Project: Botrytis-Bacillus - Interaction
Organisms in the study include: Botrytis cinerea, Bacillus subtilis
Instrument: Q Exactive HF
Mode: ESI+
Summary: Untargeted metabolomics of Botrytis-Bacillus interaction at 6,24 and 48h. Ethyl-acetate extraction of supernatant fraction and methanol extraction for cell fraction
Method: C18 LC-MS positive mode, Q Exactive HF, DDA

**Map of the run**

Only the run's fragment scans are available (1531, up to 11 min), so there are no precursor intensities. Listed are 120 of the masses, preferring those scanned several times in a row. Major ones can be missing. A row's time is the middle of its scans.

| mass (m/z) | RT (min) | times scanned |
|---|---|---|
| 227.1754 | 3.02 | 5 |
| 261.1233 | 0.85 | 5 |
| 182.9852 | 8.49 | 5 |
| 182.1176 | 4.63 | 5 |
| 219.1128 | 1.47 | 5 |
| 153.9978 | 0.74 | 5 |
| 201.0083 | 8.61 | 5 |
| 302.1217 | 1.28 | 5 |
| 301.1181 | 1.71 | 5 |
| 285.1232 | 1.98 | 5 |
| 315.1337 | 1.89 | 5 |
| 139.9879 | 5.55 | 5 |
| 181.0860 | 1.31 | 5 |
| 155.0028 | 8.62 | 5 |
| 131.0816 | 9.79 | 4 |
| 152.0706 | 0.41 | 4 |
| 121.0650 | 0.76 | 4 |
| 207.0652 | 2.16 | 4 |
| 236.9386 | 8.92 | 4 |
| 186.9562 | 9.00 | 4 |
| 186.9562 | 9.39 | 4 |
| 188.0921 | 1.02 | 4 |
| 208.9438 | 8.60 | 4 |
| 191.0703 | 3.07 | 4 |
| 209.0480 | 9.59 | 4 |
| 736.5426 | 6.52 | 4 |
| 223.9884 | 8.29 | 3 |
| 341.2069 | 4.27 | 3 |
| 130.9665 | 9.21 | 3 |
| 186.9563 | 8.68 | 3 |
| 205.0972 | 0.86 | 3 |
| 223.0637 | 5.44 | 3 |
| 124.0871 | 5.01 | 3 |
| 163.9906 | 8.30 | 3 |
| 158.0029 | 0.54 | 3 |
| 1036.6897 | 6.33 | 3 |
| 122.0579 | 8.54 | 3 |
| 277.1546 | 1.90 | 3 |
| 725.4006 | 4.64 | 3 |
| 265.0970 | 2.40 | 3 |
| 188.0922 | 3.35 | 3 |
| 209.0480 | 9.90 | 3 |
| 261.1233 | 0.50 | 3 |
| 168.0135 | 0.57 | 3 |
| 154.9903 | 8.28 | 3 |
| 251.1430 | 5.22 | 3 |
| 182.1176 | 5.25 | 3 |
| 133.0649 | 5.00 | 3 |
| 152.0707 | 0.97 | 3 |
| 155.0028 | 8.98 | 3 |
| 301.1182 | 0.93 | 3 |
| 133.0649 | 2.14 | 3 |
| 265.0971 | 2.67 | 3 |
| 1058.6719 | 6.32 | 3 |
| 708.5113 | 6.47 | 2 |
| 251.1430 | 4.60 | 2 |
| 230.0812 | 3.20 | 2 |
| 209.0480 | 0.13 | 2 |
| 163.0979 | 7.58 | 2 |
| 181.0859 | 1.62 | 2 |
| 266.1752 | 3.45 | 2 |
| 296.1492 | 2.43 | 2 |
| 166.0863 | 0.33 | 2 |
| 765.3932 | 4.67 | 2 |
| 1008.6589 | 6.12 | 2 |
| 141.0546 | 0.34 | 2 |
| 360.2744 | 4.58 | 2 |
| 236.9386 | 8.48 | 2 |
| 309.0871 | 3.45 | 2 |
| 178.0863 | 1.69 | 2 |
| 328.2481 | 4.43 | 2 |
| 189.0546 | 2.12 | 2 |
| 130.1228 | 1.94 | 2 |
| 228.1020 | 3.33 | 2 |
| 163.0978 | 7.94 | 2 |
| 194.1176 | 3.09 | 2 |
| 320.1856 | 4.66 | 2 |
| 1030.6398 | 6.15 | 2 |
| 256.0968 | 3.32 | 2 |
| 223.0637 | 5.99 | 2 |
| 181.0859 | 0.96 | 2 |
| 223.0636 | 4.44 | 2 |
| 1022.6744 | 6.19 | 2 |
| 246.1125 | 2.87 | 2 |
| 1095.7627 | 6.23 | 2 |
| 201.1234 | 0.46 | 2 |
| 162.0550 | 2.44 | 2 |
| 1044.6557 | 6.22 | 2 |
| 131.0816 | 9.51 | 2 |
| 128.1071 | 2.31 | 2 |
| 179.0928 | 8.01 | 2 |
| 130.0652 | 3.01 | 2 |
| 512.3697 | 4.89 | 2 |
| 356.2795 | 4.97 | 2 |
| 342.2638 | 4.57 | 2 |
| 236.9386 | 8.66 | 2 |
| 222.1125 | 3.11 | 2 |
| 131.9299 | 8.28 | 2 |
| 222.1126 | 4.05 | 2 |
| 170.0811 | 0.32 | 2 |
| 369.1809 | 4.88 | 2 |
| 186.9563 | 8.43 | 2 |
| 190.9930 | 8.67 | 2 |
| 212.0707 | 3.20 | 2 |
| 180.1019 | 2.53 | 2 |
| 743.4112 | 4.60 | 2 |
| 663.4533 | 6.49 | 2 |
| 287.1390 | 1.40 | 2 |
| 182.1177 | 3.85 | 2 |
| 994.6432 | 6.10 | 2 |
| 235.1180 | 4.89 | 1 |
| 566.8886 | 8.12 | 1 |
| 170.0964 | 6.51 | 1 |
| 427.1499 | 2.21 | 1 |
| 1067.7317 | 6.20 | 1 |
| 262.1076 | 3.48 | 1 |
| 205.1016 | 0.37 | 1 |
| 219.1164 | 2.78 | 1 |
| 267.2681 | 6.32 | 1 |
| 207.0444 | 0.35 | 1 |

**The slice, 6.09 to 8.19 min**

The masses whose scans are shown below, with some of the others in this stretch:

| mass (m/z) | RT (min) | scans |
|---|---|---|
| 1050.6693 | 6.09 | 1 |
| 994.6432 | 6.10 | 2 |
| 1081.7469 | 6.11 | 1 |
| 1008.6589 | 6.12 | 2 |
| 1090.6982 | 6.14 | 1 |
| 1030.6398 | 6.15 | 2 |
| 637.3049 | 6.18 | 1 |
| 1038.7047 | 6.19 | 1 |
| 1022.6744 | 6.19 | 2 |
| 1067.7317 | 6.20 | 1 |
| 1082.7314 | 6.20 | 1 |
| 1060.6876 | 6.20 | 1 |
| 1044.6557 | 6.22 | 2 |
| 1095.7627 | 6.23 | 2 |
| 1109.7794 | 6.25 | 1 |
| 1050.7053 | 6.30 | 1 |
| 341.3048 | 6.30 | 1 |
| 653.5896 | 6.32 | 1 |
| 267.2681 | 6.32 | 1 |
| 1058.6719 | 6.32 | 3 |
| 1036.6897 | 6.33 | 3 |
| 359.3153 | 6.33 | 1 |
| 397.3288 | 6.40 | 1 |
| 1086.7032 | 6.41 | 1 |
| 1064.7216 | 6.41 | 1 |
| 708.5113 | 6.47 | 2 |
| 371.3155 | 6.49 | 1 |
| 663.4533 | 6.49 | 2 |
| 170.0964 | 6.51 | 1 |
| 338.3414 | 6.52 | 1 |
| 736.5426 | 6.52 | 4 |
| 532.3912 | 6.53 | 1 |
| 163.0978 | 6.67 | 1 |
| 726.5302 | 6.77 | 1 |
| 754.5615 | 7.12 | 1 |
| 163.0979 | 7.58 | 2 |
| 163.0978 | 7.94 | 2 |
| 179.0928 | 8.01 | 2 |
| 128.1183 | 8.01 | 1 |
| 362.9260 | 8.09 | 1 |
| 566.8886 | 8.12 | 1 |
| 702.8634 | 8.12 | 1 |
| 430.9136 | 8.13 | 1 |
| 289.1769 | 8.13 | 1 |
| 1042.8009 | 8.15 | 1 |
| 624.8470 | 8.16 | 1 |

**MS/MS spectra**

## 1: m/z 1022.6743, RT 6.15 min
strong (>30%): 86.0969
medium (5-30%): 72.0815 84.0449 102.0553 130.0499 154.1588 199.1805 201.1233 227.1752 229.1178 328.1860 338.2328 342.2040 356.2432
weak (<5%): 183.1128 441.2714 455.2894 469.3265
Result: C52H92N7O13+; most likely C52H91N7O13 as [M+H]+. No structure assigned. Likely class: Peptidomimetics.
Annotated peaks: 72.0815: C4H10N+; 84.0449: C4H6NO+; 86.0969: C5H12N+; 102.0553: C4H8NO2+; 130.0499: C5H8NO3+; 154.1588: C10H20N+; 183.1128: C9H15N2O2+; 199.1805: C11H23N2O+; 201.1233: C9H17N2O3+; 227.1752: C12H23N2O2+; 338.2328: C19H32NO4+; 356.2432: C19H34NO5+

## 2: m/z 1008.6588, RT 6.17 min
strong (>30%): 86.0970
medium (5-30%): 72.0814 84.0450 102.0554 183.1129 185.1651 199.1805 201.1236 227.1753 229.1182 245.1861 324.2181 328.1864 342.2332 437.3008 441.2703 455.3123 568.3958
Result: C51H90N7O13+; most likely C51H89N7O13 as [M+H]+. No structure assigned. Likely class: Peptidomimetics.
Annotated peaks: 72.0814: C4H10N+; 84.0450: C4H6NO+; 86.0970: C5H12N+; 102.0554: C4H8NO2+; 183.1129: C9H15N2O2+; 185.1651: C10H21N2O+; 199.1805: C11H23N2O+; 201.1236: C9H17N2O3+; 227.1753: C12H23N2O2+; 229.1182: C10H17N2O4+; 245.1861: C12H25N2O3+; 328.1864: C13H24N6O4+•; 441.2703: C20H41O10+; 455.3123: C24H43N2O6+; 568.3958: C30H54N3O7+

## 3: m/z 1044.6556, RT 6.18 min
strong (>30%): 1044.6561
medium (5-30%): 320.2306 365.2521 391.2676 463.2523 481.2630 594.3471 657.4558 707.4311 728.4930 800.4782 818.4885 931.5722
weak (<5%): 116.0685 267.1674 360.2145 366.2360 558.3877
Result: Elutes with scan 1, and the two masses fit one molecule, C52H91N7O13, as [M+H]+ there and [M+Na]+ here. Neutral formula C52H91N7O13 ([M+Na]+); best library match Surfactin B, SMILES CC(C)CCCCCCCCC1CC(=O)NC(CCC(=O)O)C(=O)NC(CC(C)C)C(=O)NC(CC(C)C)C(=O)NC(C(C)C)C(=O)NC(CC(=O)O)C(=O)NC(CC(C)C)C(=O)NC(CC(C)C)C(=O)O1. Chain isomers are possible. Compound class: Peptidomimetics.
Annotated peaks: 267.1674: C9H23N4O5+; 366.2360: C14H32N5O6+; 931.5722: C46H80N6NaO12+ (loss of C6H11NO); 1044.6561: C52H91N7NaO13+ (precursor)

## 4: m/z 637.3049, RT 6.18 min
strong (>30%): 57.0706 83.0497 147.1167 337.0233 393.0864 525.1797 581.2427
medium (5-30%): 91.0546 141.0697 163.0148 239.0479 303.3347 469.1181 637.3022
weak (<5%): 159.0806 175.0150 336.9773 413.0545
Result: Tentative composition C33H51O8P2+.
Possible structures for C33H50O8P2 [M+H]+ (probability): 0.49 CC(C)(C)c1ccc(OP2(=O)OCC3(CO2)COP(=O)(Oc2ccc(C(C)(C)C)cc2C(C)(C)C)OC3)c(C(C)(C)C)c1; 0.51 not listed
Annotated peaks: 57.0706: C4H9+; 83.0497: C5H7O+; 91.0546: C7H7+; 141.0697: C11H9+; 147.1167: C11H15+; 159.0806: C11H11O+; 163.0148: C5H8O4P+; 239.0479: C11H12O4P+; 393.0864: C15H23O8P2+; 469.1181: C21H27O8P2+ (loss of C12H24); 525.1797: C25H35O8P2+ (loss of C8H16); 581.2427: C29H43O8P2+ (loss of C4H8); 637.3022: C33H51O8P2+ (precursor)

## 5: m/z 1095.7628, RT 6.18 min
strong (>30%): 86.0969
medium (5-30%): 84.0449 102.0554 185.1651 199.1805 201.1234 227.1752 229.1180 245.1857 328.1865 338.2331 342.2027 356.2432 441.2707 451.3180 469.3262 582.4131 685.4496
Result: Tentative composition C56H103N8O13+.
Annotated peaks: 84.0449: C4H6NO+; 86.0969: C5H12N+; 102.0554: C4H8NO2+; 185.1651: C10H21N2O+; 199.1805: C11H23N2O+; 201.1234: C9H17N2O3+; 227.1752: C12H23N2O2+; 229.1180: C10H17N2O4+; 245.1857: C12H25N2O3+; 328.1865: C15H26N3O5+; 338.2331: C19H32NO4+; 342.2027: C16H28N3O5+; 356.2432: C19H34NO5+; 469.3262: C21H41N8O4+

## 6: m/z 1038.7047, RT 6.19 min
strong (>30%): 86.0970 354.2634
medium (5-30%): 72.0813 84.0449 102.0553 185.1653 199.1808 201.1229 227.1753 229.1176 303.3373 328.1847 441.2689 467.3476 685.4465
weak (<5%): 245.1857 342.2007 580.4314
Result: Tentatively CC(C)CCCCCCCCCCCC(=O)NC(CCC(=O)O)C(=O)NC(CC(C)C)C(=O)NC(CC(C)C)C(=O)NC(C(=O)NC(CC(=O)O)C(=O)NC(CC(C)C)C(=O)NC(CC(C)C)C(=O)O)C(C)C or a related isomer (C53H95N7O13, [M+H]+). Likely class: Carboxylic acids and derivatives.
Possible structures for C53H95N7O13 [M+H]+ (probability): 0.24 CC(C)CCCCCCCCCCCC(=O)NC(CCC(=O)O)C(=O)NC(CC(C)C)C(=O)NC(CC(C)C)C(=O)NC(C(=O)NC(CC(=O)O)C(=O)NC(CC(C)C)C(=O)NC(CC(C)C)C(=O)O)C(C)C; 0.03 CCCCCCCCCCCCCCC(=O)NC(CCC(=O)O)C(=O)NC(CC(C)C)C(=O)NC(CC(C)C)C(=O)NC(C(=O)NC(CC(=O)O)C(=O)NC(CC(C)C)C(=O)NC(CC(C)C)C(=O)O)C(C)C (in silico); 0.73 not listed
Annotated peaks: 72.0813: C4H10N+; 84.0449: C4H6NO+; 86.0970: C5H12N+; 102.0553: C4H8NO2+; 185.1653: C10H21N2O+; 199.1808: C11H23N2O+; 227.1753: C12H23N2O2+; 354.2634: C18H34N4O3+•

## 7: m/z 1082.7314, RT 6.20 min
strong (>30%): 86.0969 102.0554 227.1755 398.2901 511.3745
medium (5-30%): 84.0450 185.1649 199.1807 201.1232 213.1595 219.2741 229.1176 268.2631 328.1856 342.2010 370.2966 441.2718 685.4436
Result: Tentative composition C55H100N7O14+. Another ion of the same compound would help confirm this.
Annotated peaks: 84.0450: C4H6NO+; 86.0969: C5H12N+; 102.0554: C4H8NO2+; 185.1649: C10H21N2O+; 199.1807: C11H23N2O+; 201.1232: C9H17N2O3+; 213.1595: C11H21N2O2+; 227.1755: C12H23N2O2+; 398.2901: C22H40NO5+; 441.2718: C21H37N4O6+; 511.3745: C28H51N2O6+; 685.4436: C39H61N2O8+

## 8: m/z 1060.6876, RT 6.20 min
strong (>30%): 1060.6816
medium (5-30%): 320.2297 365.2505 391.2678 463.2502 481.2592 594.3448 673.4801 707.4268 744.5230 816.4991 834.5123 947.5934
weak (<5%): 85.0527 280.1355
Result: Comes out with scan 6, and together they fit one molecule, C53H95N7O13, as [M+H]+ there and [M+Na]+ here. The ion is then C53H95N7NaO13+.
Annotated peaks: 320.2297: C13H30N5O4+; 365.2505: C14H33N6O5+; 594.3448: C22H49N7NaO10+; 1060.6816: C53H95N7NaO13+ (precursor)

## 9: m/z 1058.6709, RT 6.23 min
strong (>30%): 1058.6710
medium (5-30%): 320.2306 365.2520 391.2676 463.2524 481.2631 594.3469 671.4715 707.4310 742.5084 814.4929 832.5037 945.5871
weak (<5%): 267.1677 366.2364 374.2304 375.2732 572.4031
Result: C53H93N7NaO13+; most likely C53H93N7O13 as [M+Na]+. No structure assigned. Likely class: Peptidomimetics.
Annotated peaks: 391.2676: C16H35N6O5+; 1058.6710: C53H93N7NaO13+ (precursor)

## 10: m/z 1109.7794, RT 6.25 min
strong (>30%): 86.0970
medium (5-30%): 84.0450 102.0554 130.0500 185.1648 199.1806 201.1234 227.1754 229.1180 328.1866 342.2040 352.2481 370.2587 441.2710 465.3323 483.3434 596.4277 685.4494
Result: C57H105N8O13+; most likely C57H101N7O13 as [M+NH4]+. No structure assigned. Likely class: Peptidomimetics.
Annotated peaks: 84.0450: C4H6NO+; 86.0970: C5H12N+; 102.0554: C4H8NO2+; 130.0500: C5H8NO3+; 185.1648: C10H21N2O+; 199.1806: C11H23N2O+; 201.1234: C9H17N2O3+; 227.1754: C12H23N2O2+; 229.1180: C10H17N2O4+; 328.1866: C15H26N3O5+; 352.2481: C20H34NO4+; 370.2587: C20H36NO5+; 465.3323: C26H45N2O5+; 483.3434: C26H47N2O6+

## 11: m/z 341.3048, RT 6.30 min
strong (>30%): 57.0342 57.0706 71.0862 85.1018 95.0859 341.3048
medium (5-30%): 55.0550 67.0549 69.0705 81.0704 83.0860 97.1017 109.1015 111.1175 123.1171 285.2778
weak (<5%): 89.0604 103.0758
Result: Probably MG 18:0, C21H42O4, as [M+H-H2O]+.
Annotated peaks: 55.0550: C4H7+; 57.0342: C3H5O+; 57.0706: C4H9+; 67.0549: C5H7+; 69.0705: C5H9+; 71.0862: C5H11+; 81.0704: C6H9+; 83.0860: C6H11+; 85.1018: C6H13+; 95.0859: C7H11+; 97.1017: C7H13+; 103.0758: C5H11O2+; 109.1015: C8H13+; 111.1175: C8H15+; 123.1171: C9H15+; 341.3048: C21H41O3+ (precursor)

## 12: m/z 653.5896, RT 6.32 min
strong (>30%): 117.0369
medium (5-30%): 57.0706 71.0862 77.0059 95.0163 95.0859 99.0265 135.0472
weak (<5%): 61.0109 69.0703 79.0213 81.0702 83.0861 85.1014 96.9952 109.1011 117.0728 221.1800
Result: By mass alone: 95.0859 C7H11+, 71.0862 C5H11+. Formula candidates: C41H81O3S+ 0.27.

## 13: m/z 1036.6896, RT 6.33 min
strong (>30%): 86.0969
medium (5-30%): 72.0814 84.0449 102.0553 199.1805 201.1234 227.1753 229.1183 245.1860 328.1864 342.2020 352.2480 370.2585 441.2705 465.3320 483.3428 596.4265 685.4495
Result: Comes out with scan 9, and the two masses fit one molecule, C53H93N7O13, as [M+Na]+ there and [M+H]+ here. The ion is then C53H94N7O13+.
Annotated peaks: 72.0814: C4H10N+; 84.0449: C4H6NO+; 86.0969: C5H12N+; 102.0553: C4H8NO2+; 199.1805: C11H23N2O+; 201.1234: C9H17N2O3+; 227.1753: C12H23N2O2+; 229.1183: C10H17N2O4+; 245.1860: C12H25N2O3+

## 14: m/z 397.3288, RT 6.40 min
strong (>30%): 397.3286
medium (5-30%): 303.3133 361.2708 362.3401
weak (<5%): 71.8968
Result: Tentative composition C22H46NaO4+. Another ion of the same compound would help confirm this.

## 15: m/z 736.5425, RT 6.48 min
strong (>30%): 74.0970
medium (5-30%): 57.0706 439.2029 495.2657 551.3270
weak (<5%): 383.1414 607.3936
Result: Tentative composition C51H71NNaO+. This scan alone may not settle the call.
Annotated peaks: 57.0706: C4H9+; 74.0970: C4H12N+; 439.2029: C31H28NaO+; 495.2657: C35H36NaO+

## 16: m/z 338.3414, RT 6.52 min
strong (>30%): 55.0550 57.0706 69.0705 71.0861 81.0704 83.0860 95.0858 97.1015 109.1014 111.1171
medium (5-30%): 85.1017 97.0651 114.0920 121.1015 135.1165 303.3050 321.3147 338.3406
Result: C22H44NO+; most likely C22H43NO as [M+H]+. No structure assigned. Likely class: Fatty Acyls.
Annotated peaks: 55.0550: C4H7+; 57.0706: C4H9+; 69.0705: C5H9+; 71.0861: C5H11+; 81.0704: C6H9+; 83.0860: C6H11+; 85.1017: C6H13+; 95.0858: C7H11+; 97.0651: C6H9O+; 97.1015: C7H13+; 109.1014: C8H13+; 111.1171: C8H15+; 114.0920: C6H12NO+; 121.1015: C9H13+; 135.1165: C10H15+; 303.3050: C22H39+ (loss of H2O + NH3); 338.3406: C22H44NO+ (precursor)

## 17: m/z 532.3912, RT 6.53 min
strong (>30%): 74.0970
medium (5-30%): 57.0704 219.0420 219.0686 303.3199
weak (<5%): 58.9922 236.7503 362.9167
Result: Tentative composition C32H55NO3P+. Likely class: Benzene and substituted derivatives. This scan alone may not settle the call.
Annotated peaks: 57.0704: C4H9+

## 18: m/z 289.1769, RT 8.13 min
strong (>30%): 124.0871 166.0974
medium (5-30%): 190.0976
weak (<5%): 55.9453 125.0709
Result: C14H21N6O+; most likely C14H20N6O as [M+H]+. No structure assigned. This scan alone may not settle the call.
Annotated peaks: 124.0871: C6H10N3+ (loss of C8H11N3O); 125.0709: C6H9N2O+ (loss of C8H12N4); 166.0974: C8H12N3O+ (loss of C6H9N3); 190.0976: C10H12N3O+ (loss of C4H9N3)

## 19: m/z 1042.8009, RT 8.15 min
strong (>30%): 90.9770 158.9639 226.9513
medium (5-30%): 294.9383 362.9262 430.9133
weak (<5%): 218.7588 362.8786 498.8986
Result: Likely salt cluster ion.

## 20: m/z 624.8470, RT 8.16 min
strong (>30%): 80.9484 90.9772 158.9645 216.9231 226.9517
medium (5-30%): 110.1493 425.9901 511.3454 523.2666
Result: Likely inorganic or metal-containing ion.

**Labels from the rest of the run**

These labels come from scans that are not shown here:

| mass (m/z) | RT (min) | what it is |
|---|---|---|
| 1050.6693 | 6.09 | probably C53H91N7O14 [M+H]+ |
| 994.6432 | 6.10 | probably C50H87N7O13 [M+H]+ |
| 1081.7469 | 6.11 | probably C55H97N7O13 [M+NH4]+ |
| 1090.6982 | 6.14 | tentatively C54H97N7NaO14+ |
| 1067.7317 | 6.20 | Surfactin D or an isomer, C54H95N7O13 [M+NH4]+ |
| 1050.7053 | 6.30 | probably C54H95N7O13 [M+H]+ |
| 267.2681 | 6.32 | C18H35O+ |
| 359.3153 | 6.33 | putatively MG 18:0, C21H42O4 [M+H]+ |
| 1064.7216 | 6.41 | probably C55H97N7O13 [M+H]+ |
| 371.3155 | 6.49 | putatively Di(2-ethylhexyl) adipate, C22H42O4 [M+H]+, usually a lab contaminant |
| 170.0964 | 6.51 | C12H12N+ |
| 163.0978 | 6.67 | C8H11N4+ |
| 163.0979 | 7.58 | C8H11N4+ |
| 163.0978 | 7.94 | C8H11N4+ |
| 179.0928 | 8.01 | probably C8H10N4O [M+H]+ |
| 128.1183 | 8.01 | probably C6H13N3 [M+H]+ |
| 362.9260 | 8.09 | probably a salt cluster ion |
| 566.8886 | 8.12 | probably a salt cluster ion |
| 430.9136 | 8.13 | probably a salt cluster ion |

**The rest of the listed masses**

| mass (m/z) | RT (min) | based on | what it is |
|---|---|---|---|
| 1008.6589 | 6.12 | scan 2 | probably C51H89N7O13 [M+H]+ |
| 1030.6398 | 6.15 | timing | probably [M+Na]+ of the molecule that gives 1008.6589 (C51H89N7O13) |
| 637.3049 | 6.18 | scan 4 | tentatively C33H51O8P2+ |
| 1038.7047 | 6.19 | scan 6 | tentatively CC(C)CCCCCCCCCCCC(=O)NC(CCC(=O)O)C(=O)NC(CC(C)C)C(=O)NC(CC(C)C)C(=O)NC(C(=O)NC(CC(=O)O)C(=O)NC(CC(C)C)C(=O)NC(CC(C)C)C(=O)O)C(C)C or an isomer, C53H95N7O13 [M+H]+ |
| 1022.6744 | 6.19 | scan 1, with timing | probably [M+H]+ of the molecule that gives 1044.6557 (putatively Surfactin B or an isomer) |
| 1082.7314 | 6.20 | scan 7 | tentatively C55H100N7O14+ |
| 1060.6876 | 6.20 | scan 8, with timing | probably [M+Na]+ of the molecule that gives 1038.7047 (C53H95N7O13) |
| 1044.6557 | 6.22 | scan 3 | putatively Surfactin B or an isomer, C52H91N7O13 [M+Na]+ |
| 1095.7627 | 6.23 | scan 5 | tentatively C56H103N8O13+ |
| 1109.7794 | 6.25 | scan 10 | probably C57H101N7O13 [M+NH4]+ |
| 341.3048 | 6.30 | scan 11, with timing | probably [M+H-H2O]+ of the molecule that gives 359.3153 (putatively MG 18:0) |
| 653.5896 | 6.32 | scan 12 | unknown |
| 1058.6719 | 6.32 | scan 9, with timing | probably [M+Na]+ of the molecule that gives 1036.6897 (C53H93N7O13) |
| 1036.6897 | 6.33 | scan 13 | probably C53H93N7O13 [M+H]+ |
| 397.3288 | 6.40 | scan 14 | tentatively C22H46NaO4+ |
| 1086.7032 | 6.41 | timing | probably [M+Na]+ of the molecule that gives 1064.7216 (C55H97N7O13) |
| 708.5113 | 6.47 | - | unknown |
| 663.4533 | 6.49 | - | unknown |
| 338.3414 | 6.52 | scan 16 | probably C22H43NO [M+H]+ |
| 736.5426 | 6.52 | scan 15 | tentatively C51H71NNaO+ |
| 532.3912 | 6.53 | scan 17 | tentatively C32H55NO3P+ |
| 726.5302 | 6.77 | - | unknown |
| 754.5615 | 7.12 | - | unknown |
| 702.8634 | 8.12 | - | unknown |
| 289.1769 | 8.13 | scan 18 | probably C14H20N6O [M+H]+ |
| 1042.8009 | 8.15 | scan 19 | probably a salt cluster ion |
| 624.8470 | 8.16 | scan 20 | probably an inorganic or metal-containing ion |

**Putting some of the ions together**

- At 6.12 min, 2 masses probably come from one molecule, C51H89N7O13: 1008.6589 [M+H]+ and 1030.6398 [M+Na]+.
- At 6.19 min, 2 masses probably come from one molecule, tentatively CC(C)CCCCCCCCCCCC(=O)NC(CCC(=O)O)C(=O)NC(CC(C)C)C(=O)NC(CC(C)C)C(=O)NC(C(=O)NC(CC(=O)O)C(=O)NC(CC(C)C)C(=O)NC(CC(C)C)C(=O)O)C(C)C or an isomer (C53H95N7O13): 1038.7047 [M+H]+ and 1060.6876 [M+Na]+.
- At 6.22 min, 2 masses probably come from one molecule, putatively Surfactin B or an isomer (C52H91N7O13): 1044.6557 [M+Na]+ and 1022.6744 [M+H]+.
- At 6.33 min, 2 masses probably come from one molecule, C53H93N7O13: 1036.6897 [M+H]+ and 1058.6719 [M+Na]+.
- At 6.33 min, 2 masses probably come from one molecule, putatively MG 18:0 (C21H42O4): 359.3153 [M+H]+ and 341.3048 [M+H-H2O]+.
- At 6.41 min, 2 masses probably come from one molecule, C55H97N7O13: 1064.7216 [M+H]+ and 1086.7032 [M+Na]+.